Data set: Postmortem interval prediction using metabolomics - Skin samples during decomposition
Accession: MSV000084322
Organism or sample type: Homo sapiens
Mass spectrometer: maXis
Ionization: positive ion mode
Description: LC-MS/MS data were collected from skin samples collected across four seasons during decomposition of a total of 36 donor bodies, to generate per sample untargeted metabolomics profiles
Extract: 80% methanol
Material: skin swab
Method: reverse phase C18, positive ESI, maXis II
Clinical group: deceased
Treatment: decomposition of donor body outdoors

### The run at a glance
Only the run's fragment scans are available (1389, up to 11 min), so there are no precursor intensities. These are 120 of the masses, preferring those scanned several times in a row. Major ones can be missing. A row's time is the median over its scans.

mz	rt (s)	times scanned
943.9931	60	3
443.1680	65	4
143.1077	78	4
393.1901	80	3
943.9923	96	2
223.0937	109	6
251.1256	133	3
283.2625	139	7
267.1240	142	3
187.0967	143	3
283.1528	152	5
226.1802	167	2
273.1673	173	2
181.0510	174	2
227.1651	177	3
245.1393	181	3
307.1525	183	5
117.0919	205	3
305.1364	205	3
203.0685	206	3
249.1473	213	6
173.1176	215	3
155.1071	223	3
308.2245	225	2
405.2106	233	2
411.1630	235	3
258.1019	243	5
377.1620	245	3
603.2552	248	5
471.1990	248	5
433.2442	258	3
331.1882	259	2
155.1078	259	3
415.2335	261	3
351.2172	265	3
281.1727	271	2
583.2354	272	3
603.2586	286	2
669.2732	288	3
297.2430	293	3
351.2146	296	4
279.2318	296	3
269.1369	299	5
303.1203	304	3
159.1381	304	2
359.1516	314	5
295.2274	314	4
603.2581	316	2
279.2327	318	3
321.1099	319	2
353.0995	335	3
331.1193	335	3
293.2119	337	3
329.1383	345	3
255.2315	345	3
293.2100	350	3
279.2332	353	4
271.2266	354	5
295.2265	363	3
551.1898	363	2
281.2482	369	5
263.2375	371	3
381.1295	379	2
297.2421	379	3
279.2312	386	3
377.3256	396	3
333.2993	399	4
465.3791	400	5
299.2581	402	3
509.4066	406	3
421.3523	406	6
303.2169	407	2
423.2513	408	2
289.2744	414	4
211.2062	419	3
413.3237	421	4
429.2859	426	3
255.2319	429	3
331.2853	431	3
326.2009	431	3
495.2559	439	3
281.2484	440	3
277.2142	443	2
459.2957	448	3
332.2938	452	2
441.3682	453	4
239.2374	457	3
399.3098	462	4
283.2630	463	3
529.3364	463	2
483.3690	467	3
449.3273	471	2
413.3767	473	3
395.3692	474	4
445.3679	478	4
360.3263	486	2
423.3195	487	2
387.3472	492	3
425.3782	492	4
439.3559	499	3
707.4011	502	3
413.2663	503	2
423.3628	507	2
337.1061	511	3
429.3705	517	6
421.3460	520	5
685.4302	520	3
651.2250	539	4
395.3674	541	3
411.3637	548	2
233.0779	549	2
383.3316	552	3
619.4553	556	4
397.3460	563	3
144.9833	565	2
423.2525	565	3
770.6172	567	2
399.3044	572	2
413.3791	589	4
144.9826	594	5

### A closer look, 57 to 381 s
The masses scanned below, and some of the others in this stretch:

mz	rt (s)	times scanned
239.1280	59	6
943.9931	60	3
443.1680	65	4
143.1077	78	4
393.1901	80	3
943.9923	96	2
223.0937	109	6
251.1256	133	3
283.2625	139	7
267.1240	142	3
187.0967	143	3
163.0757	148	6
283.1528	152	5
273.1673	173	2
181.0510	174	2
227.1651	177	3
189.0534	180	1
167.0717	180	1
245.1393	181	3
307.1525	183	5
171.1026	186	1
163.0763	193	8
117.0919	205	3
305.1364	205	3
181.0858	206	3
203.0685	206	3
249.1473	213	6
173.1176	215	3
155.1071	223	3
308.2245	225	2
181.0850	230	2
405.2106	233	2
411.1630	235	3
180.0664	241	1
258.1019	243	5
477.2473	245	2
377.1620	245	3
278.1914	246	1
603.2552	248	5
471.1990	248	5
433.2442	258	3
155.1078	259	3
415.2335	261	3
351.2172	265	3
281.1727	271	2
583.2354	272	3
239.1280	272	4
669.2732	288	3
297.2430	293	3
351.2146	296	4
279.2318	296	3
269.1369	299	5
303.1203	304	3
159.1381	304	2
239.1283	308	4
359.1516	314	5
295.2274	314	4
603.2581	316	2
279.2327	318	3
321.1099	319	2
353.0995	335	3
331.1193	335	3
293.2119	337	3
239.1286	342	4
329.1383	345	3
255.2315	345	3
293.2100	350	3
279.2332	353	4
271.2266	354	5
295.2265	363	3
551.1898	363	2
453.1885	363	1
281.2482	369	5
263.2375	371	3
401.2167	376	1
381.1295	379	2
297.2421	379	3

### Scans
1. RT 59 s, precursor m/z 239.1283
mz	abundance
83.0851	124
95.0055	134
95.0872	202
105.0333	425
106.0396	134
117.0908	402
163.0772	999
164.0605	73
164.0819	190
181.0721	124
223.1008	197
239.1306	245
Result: Ion C13H19O4+, likely [M+H]+ of C13H18O4; structure open. Estimated probability 0.95.
Fragment ions: m/z 83.0851 C6H11+ | m/z 95.0872 C7H11+ | m/z 105.0333 C7H5O+ | m/z 117.0908 C6H13O2+ | m/z 163.0772 C10H11O2+ loss of C3H8O2 | m/z 239.1306 C13H19O4+ (precursor)

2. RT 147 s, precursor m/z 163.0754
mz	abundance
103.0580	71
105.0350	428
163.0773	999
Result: Ion C10H11O2+, likely [M+H]+ of C10H10O2; structure open. Estimated probability 0.97.
Fragment ions: m/z 105.0350 C7H5O+ loss of C3H6O | m/z 163.0773 C10H11O2+ (precursor)
Ranked candidates for C10H10O2 [M+H]+: 9% Benzoylacetone, CC(=O)CC(=O)c1ccccc1 | 6% [6-(2-methoxyethenyl)cyclohexa-2,4-dien-1-ylidene]methanone, COC=CC1C=CC=CC1=C=O | 5% Allyl benzoate, C=CCOC(=O)c1ccccc1 | 80% none of these

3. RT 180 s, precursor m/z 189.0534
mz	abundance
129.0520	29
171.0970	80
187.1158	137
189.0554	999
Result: Tentative composition C11H9O3+. May be an in-source fragment.

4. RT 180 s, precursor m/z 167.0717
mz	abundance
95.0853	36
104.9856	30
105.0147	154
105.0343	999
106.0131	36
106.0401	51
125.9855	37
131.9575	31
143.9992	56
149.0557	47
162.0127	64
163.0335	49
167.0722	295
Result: Tentatively 2-Hydroxyethyl benzoate, O=C(OCCO)c1ccccc1 (C9H10O3, [M+H]+). A better scan would help confirm this. Estimated probability 0.58.
Fragment ions: m/z 105.0343 C7H5O+ loss of C2H6O2 | m/z 167.0722 C9H11O3+ (precursor)
Ranked candidates for C9H10O3 [M+H]+: 58% 2-Hydroxyethyl benzoate, O=C(OCCO)c1ccccc1 | 3% 2-phenyl-1,3-dioxolan-2-ol, OC1(c2ccccc2)OCCO1 | 39% none of these

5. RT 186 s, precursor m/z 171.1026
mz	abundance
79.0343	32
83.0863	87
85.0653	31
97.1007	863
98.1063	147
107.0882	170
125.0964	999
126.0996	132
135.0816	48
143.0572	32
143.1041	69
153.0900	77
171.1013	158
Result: The ion is C9H15O3+. Estimated probability 0.98.
Fragment ions: m/z 83.0863 C6H11+ loss of C3H4O3 | m/z 97.1007 C7H13+ loss of C2H2O3 | m/z 125.0964 C8H13O+ loss of CH2O2 | m/z 135.0816 C9H11O+ loss of 2 H2O | m/z 153.0900 C9H13O2+ loss of H2O | m/z 171.1013 C9H15O3+ (precursor)

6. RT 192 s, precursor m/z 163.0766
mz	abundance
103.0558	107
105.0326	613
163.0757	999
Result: Ion C10H11O2+, likely [M+H]+ of C10H10O2; structure open. Estimated probability 0.97.
Fragment ions: m/z 103.0558 C8H7+ loss of C2H4O2 | m/z 105.0326 C7H5O+ loss of C3H6O | m/z 163.0757 C10H11O2+ (precursor)
Ranked candidates for C10H10O2 [M+H]+: 9% Benzoylacetone, CC(=O)CC(=O)c1ccccc1 | 6% [6-(2-methoxyethenyl)cyclohexa-2,4-dien-1-ylidene]methanone, COC=CC1C=CC=CC1=C=O | 5% Allyl benzoate, C=CCOC(=O)c1ccccc1 | 80% none of these

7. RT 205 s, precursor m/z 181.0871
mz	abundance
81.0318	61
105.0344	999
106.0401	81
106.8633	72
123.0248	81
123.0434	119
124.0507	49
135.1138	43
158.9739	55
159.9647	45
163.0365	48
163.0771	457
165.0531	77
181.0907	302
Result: Ion C10H13O3+, likely [M+H]+ of C10H12O3; structure open. Estimated probability 0.96.
Fragment ions: m/z 81.0318 C5H5O+ | m/z 105.0344 C7H5O+ loss of C3H8O2 | m/z 123.0434 C7H7O2+ loss of C3H6O | m/z 163.0771 C10H11O2+ loss of H2O | m/z 165.0531 C9H9O3+ loss of CH4
Ranked candidates for C10H12O3 [M+H]+: 42% 3-hydroxypropyl benzoate, O=C(OCCCO)c1ccccc1 | 12% 2-hydroxypropyl benzoate, CC(O)COC(=O)c1ccccc1 | 5% 2-phenyl-1,3-dioxan-2-ol, OC1(c2ccccc2)OCCCO1 | 41% none of these

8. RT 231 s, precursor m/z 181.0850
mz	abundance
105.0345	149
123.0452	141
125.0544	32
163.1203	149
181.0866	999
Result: Ion C10H13O3+, likely [M+H]+ of C10H12O3; structure open. Estimated probability 0.91.
Fragment ions: m/z 105.0345 C7H5O+ loss of C3H8O2 | m/z 123.0452 C7H7O2+ loss of C3H6O | m/z 181.0866 C10H13O3+ (precursor)
Ranked candidates for C10H12O3 [M+H]+: 37% 2-hydroxypropyl benzoate, CC(O)COC(=O)c1ccccc1 | 10% 1-hydroxypropan-2-yl benzoate, CC(CO)OC(=O)c1ccccc1 | 4% 3-hydroxypropyl benzoate, O=C(OCCCO)c1ccccc1 | 49% none of these

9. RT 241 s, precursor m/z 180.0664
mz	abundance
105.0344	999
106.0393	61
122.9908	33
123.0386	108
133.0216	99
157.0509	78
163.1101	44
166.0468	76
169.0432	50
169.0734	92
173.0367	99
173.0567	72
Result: Neutral losses: C2H5NO2 to 105.0344. Tentative formulas, best first: C9H10NO3+ 0.16. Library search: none.

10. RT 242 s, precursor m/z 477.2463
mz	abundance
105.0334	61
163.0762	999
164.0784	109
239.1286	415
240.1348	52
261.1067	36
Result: The ion is C26H37O8+. Estimated probability 0.99.
Fragment ions: m/z 105.0334 C7H5O+ | m/z 163.0762 C10H11O2+ | m/z 239.1286 C13H19O4+

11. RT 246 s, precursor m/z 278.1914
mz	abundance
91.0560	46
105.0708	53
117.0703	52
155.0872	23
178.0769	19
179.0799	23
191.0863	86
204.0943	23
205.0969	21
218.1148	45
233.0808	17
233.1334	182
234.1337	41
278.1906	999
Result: The ion is C20H24N+. Estimated probability 1.00.
Fragment ions: m/z 91.0560 C7H7+ | m/z 105.0708 C8H9+ | m/z 117.0703 C9H9+ | m/z 155.0872 C12H11+ | m/z 191.0863 C15H11+ loss of C5H13N | m/z 233.1334 C18H17+ loss of C2H7N | m/z 278.1906 C20H24N+ (precursor)

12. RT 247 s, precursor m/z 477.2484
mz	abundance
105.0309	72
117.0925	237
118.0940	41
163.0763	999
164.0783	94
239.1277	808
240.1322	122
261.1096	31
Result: The ion is C26H37O8+. Estimated probability 0.99.
Fragment ions: m/z 117.0925 C6H13O2+ | m/z 163.0763 C10H11O2+ | m/z 239.1277 C13H19O4+

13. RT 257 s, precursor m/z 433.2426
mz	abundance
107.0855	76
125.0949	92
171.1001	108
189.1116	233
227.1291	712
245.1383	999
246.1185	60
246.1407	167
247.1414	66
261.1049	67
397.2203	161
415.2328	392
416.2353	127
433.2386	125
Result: Tentative composition C21H37O9+.
Fragment ions: m/z 107.0855 C8H11+ | m/z 125.0949 C8H13O+ | m/z 171.1001 C9H15O3+ | m/z 189.1116 C9H17O4+ | m/z 227.1291 C12H19O4+ | m/z 245.1383 C12H21O5+ | m/z 397.2203 C21H33O7+ loss of 2 H2O | m/z 415.2328 C21H35O8+ loss of H2O | m/z 433.2386 C21H37O9+ (precursor)

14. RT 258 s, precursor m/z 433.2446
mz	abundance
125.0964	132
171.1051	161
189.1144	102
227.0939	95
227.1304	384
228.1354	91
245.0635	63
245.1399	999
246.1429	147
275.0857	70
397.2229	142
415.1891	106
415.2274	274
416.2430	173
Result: Tentative composition C21H37O9+.
Fragment ions: m/z 125.0964 C8H13O+ | m/z 189.1144 C9H17O4+ | m/z 227.0939 C11H15O5+ | m/z 227.1304 C12H19O4+ | m/z 245.0635 C10H13O7+ | m/z 245.1399 C12H21O5+ | m/z 397.2229 C21H33O7+ loss of 2 H2O

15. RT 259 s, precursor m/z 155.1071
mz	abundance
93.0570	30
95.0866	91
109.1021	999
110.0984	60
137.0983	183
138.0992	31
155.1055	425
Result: Ion C9H15O2+, likely [M+H]+ of C9H14O2; structure open. Estimated probability 0.97.
Fragment ions: m/z 95.0866 C7H11+ loss of C2H4O2 | m/z 109.1021 C8H13+ loss of CH2O2 | m/z 155.1055 C9H15O2+ (precursor)
Ranked candidates for C9H14O2 [M+H]+: 43% 2-nonen-4-olide, CCCCCC1C=CC(=O)O1 | 5% 2-butan-2-yl-2,3-dihydropyran-6-one, CCC(C)C1CC=CC(=O)O1 | 3% 2-butyl-3-methyl-2H-furan-5-one, CCCCC1OC(=O)C=C1C | 49% none of these

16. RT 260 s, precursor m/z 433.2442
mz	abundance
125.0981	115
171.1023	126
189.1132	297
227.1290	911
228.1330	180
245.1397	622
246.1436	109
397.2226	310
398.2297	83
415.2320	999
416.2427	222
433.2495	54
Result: Tentative composition C21H37O9+.
Fragment ions: m/z 171.1023 C9H15O3+ | m/z 189.1132 C9H17O4+ | m/z 227.1290 C12H19O4+ | m/z 245.1397 C12H21O5+ | m/z 397.2226 C21H33O7+ loss of 2 H2O | m/z 415.2320 C21H35O8+ loss of H2O

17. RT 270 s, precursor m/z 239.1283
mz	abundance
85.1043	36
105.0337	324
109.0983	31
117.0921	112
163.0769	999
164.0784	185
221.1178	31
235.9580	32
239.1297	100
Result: Ion C13H19O4+, likely [M+H]+ of C13H18O4; structure open. Estimated probability 0.98.
Fragment ions: m/z 105.0337 C7H5O+ | m/z 117.0921 C6H13O2+ | m/z 163.0769 C10H11O2+ loss of C3H8O2 | m/z 239.1297 C13H19O4+ (precursor)

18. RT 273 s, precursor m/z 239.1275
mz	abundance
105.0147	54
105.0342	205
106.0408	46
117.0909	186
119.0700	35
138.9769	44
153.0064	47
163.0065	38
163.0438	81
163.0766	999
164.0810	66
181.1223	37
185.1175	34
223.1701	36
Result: Ion C13H19O4+, likely [M+H]+ of C13H18O4; structure open. Estimated probability 0.95.
Fragment ions: m/z 105.0342 C7H5O+ | m/z 117.0909 C6H13O2+ | m/z 163.0766 C10H11O2+ loss of C3H8O2

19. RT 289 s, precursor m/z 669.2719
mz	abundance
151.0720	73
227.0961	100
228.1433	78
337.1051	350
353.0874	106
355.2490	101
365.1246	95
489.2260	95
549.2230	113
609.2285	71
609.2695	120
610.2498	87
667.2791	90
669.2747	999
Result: Ion C36H40F3N2O7+; neutral C36H39F3N2O7, RDBE 17; structure open.
Fragment ions: m/z 609.2695 C35H39F2O7+ loss of CHFN2 | m/z 669.2747 C36H40F3N2O7+ (precursor)

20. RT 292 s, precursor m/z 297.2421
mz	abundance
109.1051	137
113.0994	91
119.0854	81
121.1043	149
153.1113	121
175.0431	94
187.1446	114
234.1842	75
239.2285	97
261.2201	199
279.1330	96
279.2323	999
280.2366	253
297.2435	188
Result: The ion is C18H33O3+. Estimated probability 0.91.
Fragment ions: m/z 119.0854 C9H11+ | m/z 261.2201 C18H29O+ loss of 2 H2O | m/z 279.2323 C18H31O2+ loss of H2O | m/z 297.2435 C18H33O3+ (precursor)

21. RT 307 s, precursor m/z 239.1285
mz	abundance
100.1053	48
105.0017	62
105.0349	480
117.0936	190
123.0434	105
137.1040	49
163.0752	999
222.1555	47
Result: Ion C13H19O4+, likely [M+H]+ of C13H18O4; structure open. Estimated probability 0.94.
Fragment ions: m/z 105.0349 C7H5O+ | m/z 123.0434 C7H7O2+ | m/z 163.0752 C10H11O2+ loss of C3H8O2

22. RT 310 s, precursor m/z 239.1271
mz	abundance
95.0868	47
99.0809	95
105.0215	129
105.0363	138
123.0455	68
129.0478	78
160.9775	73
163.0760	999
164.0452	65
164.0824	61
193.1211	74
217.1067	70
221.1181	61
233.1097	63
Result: Ion C13H19O4+, likely [M+H]+ of C13H18O4; structure open. Estimated probability 0.94.
Fragment ions: m/z 95.0868 C7H11+ | m/z 99.0809 C6H11O+ | m/z 123.0455 C7H7O2+ | m/z 163.0760 C10H11O2+ loss of C3H8O2 | m/z 193.1211 C12H17O2+ loss of CH2O2 | m/z 221.1181 C13H17O3+ loss of H2O
Ranked candidates for C13H18O4 [M+H]+: 14% 1-(2-hydroxypropoxy)propan-2-yl benzoate, CC(O)COCC(C)OC(=O)c1ccccc1 | 8% 1-(1-hydroxypropan-2-yloxy)propan-2-yl benzoate, CC(CO)OCC(C)OC(=O)c1ccccc1 | 78% none of these

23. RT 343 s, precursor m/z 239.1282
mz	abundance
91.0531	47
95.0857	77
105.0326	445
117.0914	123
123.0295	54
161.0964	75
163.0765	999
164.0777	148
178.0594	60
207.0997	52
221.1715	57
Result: Ion C13H19O4+, likely [M+H]+ of C13H18O4; structure open. Estimated probability 0.97.
Fragment ions: m/z 91.0531 C7H7+ | m/z 95.0857 C7H11+ | m/z 105.0326 C7H5O+ | m/z 117.0914 C6H13O2+ | m/z 161.0964 C11H13O+ loss of C2H6O3 | m/z 163.0765 C10H11O2+ loss of C3H8O2 | m/z 207.0997 C12H15O3+ loss of CH4O

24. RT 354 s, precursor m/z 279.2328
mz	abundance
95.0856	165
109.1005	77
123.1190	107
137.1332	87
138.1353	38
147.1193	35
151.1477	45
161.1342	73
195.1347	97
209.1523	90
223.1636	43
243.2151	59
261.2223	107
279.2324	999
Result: The ion is C18H31O2+. Estimated probability 0.94.
Fragment ions: m/z 95.0856 C7H11+ | m/z 109.1005 C8H13+ | m/z 137.1332 C10H17+ | m/z 151.1477 C11H19+ | m/z 161.1342 C12H17+ | m/z 209.1523 C13H21O2+ loss of C5H10 | m/z 261.2223 C18H29O+ loss of H2O | m/z 279.2324 C18H31O2+ (precursor)

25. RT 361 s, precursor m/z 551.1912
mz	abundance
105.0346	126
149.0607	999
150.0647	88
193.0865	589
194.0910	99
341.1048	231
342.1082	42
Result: Ion C30H31O10+, likely [M+H]+ of C30H30O10; structure open. Estimated probability 0.98. Class: Benzene and substituted derivatives.
Fragment ions: m/z 105.0346 C7H5O+ | m/z 149.0607 C9H9O2+ | m/z 193.0865 C11H13O3+ | m/z 341.1048 C19H17O6+
Ranked candidates for C30H30O10 [M+H]+: 22% O=C(OCCOCCOC(=O)c1ccccc1C(=O)OCCOCCOC(=O)c1ccccc1)c1ccccc1 (in silico) | 78% none of these

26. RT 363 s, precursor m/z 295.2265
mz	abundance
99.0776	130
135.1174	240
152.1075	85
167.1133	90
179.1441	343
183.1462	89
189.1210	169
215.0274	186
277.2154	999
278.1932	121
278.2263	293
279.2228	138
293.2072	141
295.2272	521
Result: The ion is C18H31O3+. Estimated probability 1.00.
Fragment ions: m/z 135.1174 C10H15+ | m/z 179.1441 C12H19O+ | m/z 277.2154 C18H29O2+ loss of H2O | m/z 295.2272 C18H31O3+ (precursor)

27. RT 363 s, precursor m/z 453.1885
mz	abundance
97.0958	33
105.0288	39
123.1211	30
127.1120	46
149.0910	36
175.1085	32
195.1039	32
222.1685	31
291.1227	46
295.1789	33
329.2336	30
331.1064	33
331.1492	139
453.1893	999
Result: Low-mass fragments fit 149.0910 C5H13N2O3+. No confident formula. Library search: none.

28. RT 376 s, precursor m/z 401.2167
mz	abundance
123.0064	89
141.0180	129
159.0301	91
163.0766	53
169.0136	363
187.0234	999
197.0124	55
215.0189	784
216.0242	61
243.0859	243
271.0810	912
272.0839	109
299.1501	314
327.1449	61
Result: Ion C20H33O8+, likely [M+H]+ of C20H32O8; structure open. Estimated probability 0.97.
Fragment ions: m/z 141.0180 C6H5O4+ | m/z 159.0301 C6H7O5+ | m/z 163.0766 C10H11O2+ | m/z 169.0136 C7H5O5+ | m/z 187.0234 C7H7O6+ | m/z 215.0189 C8H7O7+ | m/z 243.0859 C11H15O6+ | m/z 271.0810 C12H15O7+ | m/z 299.1501 C15H23O6+ | m/z 327.1449 C16H23O7+ loss of C4H10O

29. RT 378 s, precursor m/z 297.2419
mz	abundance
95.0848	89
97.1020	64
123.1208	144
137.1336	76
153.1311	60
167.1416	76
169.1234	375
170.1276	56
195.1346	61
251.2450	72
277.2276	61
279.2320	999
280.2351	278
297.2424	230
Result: The ion is C18H33O3+. Estimated probability 0.97.
Fragment ions: m/z 95.0848 C7H11+ | m/z 97.1020 C7H13+ | m/z 137.1336 C10H17+ | m/z 167.1416 C11H19O+ | m/z 169.1234 C10H17O2+ | m/z 279.2320 C18H31O2+ loss of H2O | m/z 297.2424 C18H33O3+ (precursor)

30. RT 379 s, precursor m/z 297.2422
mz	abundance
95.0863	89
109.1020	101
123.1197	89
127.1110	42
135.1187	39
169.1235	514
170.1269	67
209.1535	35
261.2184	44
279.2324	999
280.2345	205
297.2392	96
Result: The ion is C18H33O3+. Estimated probability 1.00.
Fragment ions: m/z 95.0863 C7H11+ | m/z 109.1020 C8H13+ | m/z 127.1110 C8H15O+ | m/z 169.1235 C10H17O2+ | m/z 279.2324 C18H31O2+ loss of H2O | m/z 297.2392 C18H33O3+ (precursor)

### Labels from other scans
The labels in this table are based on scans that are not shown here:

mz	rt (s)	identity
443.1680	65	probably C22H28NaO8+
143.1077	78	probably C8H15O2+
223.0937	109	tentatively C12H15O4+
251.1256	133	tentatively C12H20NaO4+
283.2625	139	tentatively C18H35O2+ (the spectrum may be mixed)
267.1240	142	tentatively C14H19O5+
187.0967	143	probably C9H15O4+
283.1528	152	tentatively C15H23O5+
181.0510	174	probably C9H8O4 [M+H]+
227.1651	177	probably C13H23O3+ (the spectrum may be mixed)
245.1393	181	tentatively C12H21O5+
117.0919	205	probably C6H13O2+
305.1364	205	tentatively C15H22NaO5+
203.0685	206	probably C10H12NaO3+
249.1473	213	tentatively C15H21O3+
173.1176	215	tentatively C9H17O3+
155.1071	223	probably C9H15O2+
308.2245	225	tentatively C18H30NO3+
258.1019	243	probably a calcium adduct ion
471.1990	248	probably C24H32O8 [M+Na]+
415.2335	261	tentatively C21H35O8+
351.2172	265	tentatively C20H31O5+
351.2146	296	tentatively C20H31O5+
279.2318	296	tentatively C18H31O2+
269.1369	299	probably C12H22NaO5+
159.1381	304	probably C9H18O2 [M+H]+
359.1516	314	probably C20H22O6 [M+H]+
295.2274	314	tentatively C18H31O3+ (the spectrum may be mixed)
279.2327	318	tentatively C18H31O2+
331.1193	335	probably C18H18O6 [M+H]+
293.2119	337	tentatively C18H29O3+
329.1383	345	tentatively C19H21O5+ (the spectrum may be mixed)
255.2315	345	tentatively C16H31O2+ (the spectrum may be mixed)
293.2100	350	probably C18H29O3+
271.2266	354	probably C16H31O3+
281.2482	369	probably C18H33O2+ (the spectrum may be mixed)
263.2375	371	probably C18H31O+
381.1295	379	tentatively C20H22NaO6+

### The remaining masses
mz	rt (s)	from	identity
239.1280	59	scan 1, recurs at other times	probably C13H18O4 [M+H]+ (perhaps background, or a peak's tail)
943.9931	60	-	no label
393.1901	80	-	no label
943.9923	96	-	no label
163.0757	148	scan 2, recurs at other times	probably C10H10O2 [M+H]+ (perhaps background, or a peak's tail)
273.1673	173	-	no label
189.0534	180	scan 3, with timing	tentatively C11H9O3+, though it may just be [M+Na]+ of the molecule that gives 167.0717 (tentatively 2-Hydroxyethyl benzoate), usually a lab contaminant
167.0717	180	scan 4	tentatively 2-Hydroxyethyl benzoate, C9H10O3 [M+H]+, usually a lab contaminant
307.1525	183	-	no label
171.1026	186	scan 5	C9H15O3+
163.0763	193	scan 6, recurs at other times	probably C10H10O2 [M+H]+ (perhaps background, or a peak's tail)
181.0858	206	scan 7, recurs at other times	probably C10H12O3 [M+H]+ (perhaps background, or a peak's tail)
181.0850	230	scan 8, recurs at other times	probably C10H12O3 [M+H]+ (perhaps background, or a peak's tail)
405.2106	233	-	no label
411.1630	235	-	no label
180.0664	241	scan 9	no label
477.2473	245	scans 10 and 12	C26H37O8+
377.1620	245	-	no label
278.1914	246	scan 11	C20H24N+
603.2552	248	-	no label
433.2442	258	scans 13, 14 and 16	tentatively C21H37O9+
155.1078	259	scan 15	probably C9H14O2 [M+H]+
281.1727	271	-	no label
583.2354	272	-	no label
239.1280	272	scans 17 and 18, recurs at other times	probably C13H18O4 [M+H]+ (perhaps background, or a peak's tail)
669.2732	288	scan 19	C36H40F3N2O7+
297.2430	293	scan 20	C18H33O3+
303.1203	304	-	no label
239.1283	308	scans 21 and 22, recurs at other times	probably C13H18O4 [M+H]+ (perhaps background, or a peak's tail)
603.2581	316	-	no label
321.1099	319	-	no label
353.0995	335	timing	probably [M+Na]+ of the molecule that gives 331.1193 (C18H18O6)
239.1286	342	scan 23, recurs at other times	probably C13H18O4 [M+H]+ (perhaps background, or a peak's tail)
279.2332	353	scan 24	C18H31O2+
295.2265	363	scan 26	C18H31O3+
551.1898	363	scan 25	probably C30H30O10 [M+H]+
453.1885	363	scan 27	no label
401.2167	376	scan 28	probably C20H32O8 [M+H]+
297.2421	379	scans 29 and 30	C18H33O3+

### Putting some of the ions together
- At 335 s, 2 masses probably come from one molecule, C18H18O6: 331.1193 [M+H]+ and 353.0995 [M+Na]+.